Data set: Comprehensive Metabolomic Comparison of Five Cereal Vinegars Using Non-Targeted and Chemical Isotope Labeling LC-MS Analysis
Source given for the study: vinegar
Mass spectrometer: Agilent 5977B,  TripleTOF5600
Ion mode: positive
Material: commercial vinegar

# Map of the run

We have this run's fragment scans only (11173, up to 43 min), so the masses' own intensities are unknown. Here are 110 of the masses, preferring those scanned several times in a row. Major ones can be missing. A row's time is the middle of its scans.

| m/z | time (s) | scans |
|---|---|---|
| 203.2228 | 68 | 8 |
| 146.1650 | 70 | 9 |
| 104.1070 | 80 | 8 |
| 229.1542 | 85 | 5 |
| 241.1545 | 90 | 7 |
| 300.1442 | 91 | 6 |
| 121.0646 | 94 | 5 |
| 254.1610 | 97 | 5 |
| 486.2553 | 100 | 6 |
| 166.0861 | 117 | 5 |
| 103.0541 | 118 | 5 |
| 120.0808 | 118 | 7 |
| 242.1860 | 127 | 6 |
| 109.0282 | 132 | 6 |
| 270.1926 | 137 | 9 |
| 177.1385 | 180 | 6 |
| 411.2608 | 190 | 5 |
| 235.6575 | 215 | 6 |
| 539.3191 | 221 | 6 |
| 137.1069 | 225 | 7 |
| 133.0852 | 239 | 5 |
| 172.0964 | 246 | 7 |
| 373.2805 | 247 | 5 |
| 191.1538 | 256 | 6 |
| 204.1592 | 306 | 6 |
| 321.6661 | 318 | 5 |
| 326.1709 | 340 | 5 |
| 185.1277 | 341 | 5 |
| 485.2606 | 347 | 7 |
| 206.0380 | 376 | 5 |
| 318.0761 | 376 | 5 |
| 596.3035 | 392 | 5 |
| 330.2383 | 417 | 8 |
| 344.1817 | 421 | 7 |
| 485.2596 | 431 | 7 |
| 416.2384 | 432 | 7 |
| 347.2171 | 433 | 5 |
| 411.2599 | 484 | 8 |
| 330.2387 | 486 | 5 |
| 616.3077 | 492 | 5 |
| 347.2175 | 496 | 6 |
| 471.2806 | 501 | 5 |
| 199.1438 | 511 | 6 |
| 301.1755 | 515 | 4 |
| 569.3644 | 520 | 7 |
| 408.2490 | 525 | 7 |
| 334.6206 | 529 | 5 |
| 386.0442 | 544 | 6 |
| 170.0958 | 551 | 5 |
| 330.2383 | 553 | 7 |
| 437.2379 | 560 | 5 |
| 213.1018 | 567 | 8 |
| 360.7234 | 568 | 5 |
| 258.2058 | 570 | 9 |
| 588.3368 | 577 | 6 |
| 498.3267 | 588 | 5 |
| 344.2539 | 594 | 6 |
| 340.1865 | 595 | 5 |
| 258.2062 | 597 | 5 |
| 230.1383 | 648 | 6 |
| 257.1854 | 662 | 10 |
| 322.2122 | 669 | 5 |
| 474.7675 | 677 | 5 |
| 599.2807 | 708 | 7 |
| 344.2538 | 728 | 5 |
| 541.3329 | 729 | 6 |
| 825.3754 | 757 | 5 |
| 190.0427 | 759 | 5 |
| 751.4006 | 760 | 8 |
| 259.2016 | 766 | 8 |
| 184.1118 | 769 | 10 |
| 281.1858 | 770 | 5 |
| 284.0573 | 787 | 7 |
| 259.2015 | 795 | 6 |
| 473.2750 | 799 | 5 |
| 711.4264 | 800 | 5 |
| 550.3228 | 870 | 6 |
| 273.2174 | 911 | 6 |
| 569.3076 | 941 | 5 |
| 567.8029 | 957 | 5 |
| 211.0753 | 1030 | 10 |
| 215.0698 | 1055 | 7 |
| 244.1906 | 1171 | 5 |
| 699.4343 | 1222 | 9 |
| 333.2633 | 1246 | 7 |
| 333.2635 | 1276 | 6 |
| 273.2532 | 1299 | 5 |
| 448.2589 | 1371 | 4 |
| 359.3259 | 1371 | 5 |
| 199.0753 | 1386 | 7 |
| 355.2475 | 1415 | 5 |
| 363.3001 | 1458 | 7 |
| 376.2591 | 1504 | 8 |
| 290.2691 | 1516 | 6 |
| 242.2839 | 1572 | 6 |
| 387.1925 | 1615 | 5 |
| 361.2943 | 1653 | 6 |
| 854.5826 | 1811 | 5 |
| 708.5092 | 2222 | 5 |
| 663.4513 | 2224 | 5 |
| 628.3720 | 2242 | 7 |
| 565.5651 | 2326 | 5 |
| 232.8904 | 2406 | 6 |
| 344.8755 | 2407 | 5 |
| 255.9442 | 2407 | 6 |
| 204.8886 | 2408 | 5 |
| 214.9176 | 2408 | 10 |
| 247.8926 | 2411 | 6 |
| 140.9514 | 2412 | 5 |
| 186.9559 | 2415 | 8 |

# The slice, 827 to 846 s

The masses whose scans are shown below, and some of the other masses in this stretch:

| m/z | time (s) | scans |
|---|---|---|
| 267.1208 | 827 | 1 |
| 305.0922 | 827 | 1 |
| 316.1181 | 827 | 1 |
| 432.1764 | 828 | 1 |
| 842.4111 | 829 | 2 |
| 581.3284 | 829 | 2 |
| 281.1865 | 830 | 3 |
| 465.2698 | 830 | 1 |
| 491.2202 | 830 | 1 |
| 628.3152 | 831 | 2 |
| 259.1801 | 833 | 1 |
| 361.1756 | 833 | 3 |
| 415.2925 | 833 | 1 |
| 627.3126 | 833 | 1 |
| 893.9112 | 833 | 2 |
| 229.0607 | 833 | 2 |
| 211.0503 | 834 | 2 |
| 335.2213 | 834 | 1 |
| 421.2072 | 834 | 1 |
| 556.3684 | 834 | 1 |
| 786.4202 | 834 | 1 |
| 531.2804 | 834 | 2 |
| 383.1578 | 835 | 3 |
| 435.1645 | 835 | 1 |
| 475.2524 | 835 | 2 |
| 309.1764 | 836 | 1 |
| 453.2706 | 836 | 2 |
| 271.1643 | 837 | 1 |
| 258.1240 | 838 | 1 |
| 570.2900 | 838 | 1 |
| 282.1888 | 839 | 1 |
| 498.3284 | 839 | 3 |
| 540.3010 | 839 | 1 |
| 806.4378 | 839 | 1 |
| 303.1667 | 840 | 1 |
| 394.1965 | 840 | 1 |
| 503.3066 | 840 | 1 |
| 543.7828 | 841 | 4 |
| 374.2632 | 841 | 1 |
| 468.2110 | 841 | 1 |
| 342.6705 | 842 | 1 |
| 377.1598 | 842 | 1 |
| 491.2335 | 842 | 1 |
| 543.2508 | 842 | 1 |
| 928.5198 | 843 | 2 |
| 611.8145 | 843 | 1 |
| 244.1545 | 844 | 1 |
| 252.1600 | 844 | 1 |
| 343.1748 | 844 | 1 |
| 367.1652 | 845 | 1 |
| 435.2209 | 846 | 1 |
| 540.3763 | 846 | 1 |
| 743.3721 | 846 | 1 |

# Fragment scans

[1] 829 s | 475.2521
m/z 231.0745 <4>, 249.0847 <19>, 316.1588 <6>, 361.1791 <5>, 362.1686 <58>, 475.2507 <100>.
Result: Likely formula C22H36N4O6 ([M+Na]+, ion C22H36N4NaO6+).
Annotated peaks: 475.2507 precursor; 362.1686 C16H25N3NaO5+; 231.0745 C10H12N2NaO3+

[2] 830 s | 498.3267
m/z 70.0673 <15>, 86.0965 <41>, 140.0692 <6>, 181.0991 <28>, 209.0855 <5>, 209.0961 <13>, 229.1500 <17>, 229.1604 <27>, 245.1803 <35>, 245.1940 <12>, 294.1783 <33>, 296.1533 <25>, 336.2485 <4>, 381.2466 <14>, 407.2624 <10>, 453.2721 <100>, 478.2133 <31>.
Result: Precursor loses C2H7N to 453.2721. Low-mass fragments fit 86.0965 C5H12N+.

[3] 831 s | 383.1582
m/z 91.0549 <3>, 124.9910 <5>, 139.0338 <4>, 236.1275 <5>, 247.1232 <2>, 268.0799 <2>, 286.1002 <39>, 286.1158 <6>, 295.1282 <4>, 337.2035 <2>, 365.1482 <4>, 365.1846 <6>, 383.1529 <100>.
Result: Precursor loses H2O to 365.1482. Low-mass fragments fit 91.0549 C7H7+.

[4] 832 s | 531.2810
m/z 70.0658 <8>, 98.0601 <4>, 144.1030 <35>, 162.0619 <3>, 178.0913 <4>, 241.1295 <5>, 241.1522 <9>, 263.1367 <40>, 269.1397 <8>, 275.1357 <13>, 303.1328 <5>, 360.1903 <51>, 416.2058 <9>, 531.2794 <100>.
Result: Low-mass fragments fit 144.1030 C7H14NO2+, 70.0658 C4H8N+.

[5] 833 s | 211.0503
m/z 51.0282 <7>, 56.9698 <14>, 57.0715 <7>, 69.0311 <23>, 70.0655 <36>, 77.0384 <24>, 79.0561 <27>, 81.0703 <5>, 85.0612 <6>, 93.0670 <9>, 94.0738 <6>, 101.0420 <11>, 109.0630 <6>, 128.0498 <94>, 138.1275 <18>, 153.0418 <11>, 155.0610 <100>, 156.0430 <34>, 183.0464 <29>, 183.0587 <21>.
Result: The ion is C12H7N2O2+. This ion alone may not settle the call.

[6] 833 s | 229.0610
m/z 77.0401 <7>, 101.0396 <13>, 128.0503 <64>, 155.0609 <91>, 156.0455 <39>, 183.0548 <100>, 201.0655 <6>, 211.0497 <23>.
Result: Likely formula C12H8N2O3 ([M+H]+, ion C12H9N2O3+).
Annotated peaks: 211.0497 C12H7N2O2+ (loss of H2O); 201.0655 C11H9N2O2+ (loss of CO); 183.0548 C11H7N2O+ (loss of CH2O2); 156.0455 C10H6NO+ (loss of C2H3NO2); 155.0609 C10H7N2+ (loss of C2H2O3); 128.0503 C9H6N+; 101.0396 C8H5+

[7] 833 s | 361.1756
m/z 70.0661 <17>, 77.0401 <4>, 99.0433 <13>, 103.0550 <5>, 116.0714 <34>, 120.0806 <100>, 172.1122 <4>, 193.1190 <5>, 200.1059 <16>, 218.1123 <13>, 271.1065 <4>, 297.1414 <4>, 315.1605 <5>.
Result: Likely formula C19H24N2O5 ([M+H]+, ion C19H25N2O5+). Class: Carboxylic acids and derivatives.
Annotated peaks: 271.1065 C15H15N2O3+ (loss of C4H10O2); 200.1059 C13H14NO+; 193.1190 C7H17N2O4+; 172.1122 C12H14N+; 120.0806 C8H10N+; 116.0714 C5H10NO2+; 103.0550 C8H7+; 99.0433 C5H7O2+; 70.0661 C4H8N+

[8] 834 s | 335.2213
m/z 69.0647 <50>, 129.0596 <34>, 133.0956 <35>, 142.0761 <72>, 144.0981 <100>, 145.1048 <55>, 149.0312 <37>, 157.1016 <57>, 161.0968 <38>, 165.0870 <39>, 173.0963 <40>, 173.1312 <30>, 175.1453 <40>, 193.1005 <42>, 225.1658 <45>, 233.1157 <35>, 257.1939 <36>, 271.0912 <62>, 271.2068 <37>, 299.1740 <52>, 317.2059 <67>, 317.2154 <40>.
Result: The ion is C20H31O4+.

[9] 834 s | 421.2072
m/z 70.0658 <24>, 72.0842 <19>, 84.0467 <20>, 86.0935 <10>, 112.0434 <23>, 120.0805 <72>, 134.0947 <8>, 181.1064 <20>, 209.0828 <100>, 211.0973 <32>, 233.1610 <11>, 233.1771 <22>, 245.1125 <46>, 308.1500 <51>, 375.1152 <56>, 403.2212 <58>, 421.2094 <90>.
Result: Low-mass fragments fit 120.0805 C8H10N+, 70.0658 C4H8N+.

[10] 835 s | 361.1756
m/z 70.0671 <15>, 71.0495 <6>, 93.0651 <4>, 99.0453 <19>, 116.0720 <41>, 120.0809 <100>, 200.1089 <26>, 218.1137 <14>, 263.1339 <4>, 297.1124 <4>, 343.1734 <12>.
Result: Likely formula C19H24N2O5 ([M+H]+, ion C19H25N2O5+).
Annotated peaks: 297.1124 C18H17O4+; 120.0809 C8H10N+; 99.0453 C5H7O2+; 93.0651 C2H9N2O2+; 71.0495 C4H7O+

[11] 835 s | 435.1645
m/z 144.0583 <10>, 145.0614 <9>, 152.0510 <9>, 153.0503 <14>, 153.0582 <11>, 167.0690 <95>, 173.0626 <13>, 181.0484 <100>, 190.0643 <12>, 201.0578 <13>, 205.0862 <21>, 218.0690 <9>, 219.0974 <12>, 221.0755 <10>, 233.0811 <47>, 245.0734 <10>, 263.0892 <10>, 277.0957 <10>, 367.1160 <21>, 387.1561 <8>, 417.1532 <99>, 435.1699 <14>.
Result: Precursor loses H2O to 417.1532. Ranked ion formulas (unconfirmed): C21H22F3N4O3+, score 0.15.

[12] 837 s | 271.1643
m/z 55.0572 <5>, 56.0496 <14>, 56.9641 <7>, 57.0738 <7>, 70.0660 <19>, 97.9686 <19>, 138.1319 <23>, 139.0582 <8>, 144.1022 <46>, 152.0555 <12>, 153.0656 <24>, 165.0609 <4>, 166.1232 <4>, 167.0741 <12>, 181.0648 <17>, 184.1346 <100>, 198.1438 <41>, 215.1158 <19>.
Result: Low-mass fragments fit 70.0660 C4H8N+, 56.0496 C3H6N+.

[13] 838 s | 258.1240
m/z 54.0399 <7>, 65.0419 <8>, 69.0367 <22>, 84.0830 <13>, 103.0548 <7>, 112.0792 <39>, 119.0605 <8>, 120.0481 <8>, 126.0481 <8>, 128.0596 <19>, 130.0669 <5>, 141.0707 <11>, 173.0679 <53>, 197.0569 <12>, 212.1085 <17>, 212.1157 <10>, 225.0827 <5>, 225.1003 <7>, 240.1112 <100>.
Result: Low-mass fragments fit 141.0707 C11H9+, 119.0605 C7H7N2+, 103.0548 C8H7+.

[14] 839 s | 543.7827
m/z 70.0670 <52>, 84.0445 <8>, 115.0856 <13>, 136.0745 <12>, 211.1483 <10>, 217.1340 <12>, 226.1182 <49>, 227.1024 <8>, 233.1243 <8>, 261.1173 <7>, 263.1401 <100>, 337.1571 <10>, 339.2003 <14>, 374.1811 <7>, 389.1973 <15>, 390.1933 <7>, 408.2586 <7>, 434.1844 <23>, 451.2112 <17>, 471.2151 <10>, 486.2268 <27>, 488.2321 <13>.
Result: Low-mass fragments fit 115.0856 C5H11N2O+, 84.0445 C4H6NO+.

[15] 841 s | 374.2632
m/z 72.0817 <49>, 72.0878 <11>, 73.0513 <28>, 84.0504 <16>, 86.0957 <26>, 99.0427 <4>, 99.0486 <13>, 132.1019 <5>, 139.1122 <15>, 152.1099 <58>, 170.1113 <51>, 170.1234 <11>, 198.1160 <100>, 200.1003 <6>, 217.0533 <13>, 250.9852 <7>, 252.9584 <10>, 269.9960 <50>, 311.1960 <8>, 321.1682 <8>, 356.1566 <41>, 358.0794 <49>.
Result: Low-mass fragments fit 86.0957 C5H12N+, 72.0817 C4H10N+.

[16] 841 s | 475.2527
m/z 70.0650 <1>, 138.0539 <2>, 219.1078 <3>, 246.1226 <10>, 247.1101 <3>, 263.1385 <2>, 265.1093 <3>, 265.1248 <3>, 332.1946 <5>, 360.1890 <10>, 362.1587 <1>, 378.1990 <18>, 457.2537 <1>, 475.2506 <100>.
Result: Likely formula C22H36N4O6 ([M+Na]+, ion C22H36N4NaO6+). Class: Polypeptides.
Annotated peaks: 475.2506 precursor; 378.1990 C17H29N3NaO5+ (loss of C5H7NO); 360.1890 C17H27N3NaO4+; 332.1946 C16H27N3NaO3+; 265.1093 C14H17O5+; 70.0650 C4H8N+

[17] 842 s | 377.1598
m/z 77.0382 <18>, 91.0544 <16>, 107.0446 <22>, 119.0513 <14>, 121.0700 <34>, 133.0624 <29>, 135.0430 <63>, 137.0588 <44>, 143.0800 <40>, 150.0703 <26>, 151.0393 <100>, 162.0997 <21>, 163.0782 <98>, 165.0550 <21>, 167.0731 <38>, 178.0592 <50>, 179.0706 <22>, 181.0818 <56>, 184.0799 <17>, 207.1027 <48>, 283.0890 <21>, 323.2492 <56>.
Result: Likely formula C20H24O7 ([M+H]+, ion C20H25O7+). Much of the strong signal is not assigned to this ion.

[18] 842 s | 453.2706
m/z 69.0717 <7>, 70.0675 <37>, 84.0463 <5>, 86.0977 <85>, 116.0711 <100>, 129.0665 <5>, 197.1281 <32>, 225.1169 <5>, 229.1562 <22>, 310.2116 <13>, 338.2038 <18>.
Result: This mass peaks at the same time as that of scan 1, and together they fit one molecule, C22H36N4O6, as [M+Na]+ there and [M+H]+ here. The ion is then C22H37N4O6+.
Annotated peaks: 310.2116 C16H28N3O3+; 229.1562 C11H21N2O3+; 197.1281 C10H17N2O2+; 129.0665 C5H9N2O2+; 116.0711 C5H10NO2+; 86.0977 C5H12N+

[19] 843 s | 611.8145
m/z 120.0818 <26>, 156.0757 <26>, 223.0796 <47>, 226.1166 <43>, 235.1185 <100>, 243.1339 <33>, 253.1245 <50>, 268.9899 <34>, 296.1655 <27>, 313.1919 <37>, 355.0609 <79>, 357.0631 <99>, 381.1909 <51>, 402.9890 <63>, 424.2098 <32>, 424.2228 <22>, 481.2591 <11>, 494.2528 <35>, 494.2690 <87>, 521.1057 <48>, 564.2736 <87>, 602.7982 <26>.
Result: Low-mass fragments fit 120.0818 C8H10N+.

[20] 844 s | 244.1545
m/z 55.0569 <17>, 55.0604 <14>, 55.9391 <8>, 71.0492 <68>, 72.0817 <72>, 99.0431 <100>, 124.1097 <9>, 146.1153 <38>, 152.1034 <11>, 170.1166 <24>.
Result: The ion is C12H22NO4+. Class: Carboxylic acids and derivatives.
Annotated peaks: 170.1166 C9H16NO2+ (loss of C3H6O2); 99.0431 C5H7O2+; 72.0817 C4H10N+; 71.0492 C4H7O+

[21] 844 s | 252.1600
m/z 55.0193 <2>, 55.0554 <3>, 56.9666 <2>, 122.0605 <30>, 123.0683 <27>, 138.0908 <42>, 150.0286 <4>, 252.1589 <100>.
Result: Likely formula C14H21NO3 ([M+H]+, ion C14H22NO3+).
Annotated peaks: 252.1589 precursor; 138.0908 C8H12NO+; 123.0683 C7H9NO+•; 122.0605 C7H8NO+; 55.0554 C4H7+

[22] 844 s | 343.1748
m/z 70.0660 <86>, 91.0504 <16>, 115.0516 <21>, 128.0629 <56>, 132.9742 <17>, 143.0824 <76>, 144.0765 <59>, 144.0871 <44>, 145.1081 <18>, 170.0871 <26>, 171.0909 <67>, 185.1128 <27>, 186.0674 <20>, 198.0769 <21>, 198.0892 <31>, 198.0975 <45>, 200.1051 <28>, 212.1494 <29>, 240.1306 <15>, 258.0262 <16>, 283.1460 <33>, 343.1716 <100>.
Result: Low-mass fragments fit 145.1081 C5H13N4O+, 70.0660 C4H8N+.

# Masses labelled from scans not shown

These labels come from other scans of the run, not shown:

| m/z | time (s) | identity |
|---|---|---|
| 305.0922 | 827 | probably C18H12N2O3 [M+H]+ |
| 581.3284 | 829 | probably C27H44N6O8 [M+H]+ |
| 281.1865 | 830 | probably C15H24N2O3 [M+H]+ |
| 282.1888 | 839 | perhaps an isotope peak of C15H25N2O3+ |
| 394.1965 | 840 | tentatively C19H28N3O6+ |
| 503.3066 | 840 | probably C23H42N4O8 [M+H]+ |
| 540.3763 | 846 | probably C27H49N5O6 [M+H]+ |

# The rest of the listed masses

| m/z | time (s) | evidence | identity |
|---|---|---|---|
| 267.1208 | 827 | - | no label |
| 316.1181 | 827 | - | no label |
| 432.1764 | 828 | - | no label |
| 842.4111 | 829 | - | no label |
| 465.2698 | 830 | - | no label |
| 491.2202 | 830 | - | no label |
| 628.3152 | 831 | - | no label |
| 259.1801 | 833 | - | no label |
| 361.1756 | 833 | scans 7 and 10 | probably C19H24N2O5 [M+H]+ |
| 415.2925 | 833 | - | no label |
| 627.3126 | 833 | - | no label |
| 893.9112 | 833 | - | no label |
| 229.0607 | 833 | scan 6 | probably C12H8N2O3 [M+H]+ |
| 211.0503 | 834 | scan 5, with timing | probably [M+H-H2O]+ of the molecule that gives 229.0607 (C12H8N2O3) |
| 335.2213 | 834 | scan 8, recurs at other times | probably C20H31O4+ (perhaps background, or a peak's tail) |
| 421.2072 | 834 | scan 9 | no label |
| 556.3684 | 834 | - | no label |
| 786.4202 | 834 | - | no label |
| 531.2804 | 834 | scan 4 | no label |
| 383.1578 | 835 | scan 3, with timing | probably [M+Na]+ of the molecule that gives 361.1756 (C19H24N2O5) |
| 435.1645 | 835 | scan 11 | no label |
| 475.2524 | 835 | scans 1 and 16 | probably C22H36N4O6 [M+Na]+ |
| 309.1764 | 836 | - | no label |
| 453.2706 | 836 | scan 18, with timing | probably [M+H]+ of the molecule that gives 475.2524 (C22H36N4O6) |
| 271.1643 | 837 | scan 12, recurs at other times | no label (perhaps background, or a peak's tail) |
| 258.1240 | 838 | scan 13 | no label |
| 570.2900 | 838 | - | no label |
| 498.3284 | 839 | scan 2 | no label |
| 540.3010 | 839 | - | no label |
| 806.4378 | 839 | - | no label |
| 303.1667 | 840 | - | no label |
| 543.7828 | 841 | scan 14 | no label |
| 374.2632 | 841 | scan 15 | no label |
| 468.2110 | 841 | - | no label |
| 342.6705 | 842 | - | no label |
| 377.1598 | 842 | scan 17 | probably C20H24O7 [M+H]+ (the spectrum may be mixed) |
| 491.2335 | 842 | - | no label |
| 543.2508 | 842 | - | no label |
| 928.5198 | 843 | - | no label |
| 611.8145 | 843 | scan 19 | no label |
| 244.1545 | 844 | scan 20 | C12H22NO4+ |
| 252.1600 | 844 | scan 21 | probably C14H21NO3 [M+H]+ |
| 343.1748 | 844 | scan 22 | no label |
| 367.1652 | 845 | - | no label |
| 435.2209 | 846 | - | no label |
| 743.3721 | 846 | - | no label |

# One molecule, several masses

- At 833 s, 2 masses probably come from one molecule, C19H24N2O5: 361.1756 [M+H]+ and 383.1578 [M+Na]+.
- At 833 s, 2 masses probably come from one molecule, C12H8N2O3: 229.0607 [M+H]+ and 211.0503 [M+H-H2O]+.
- At 835 s, 2 masses probably come from one molecule, C22H36N4O6: 475.2524 [M+Na]+ and 453.2706 [M+H]+.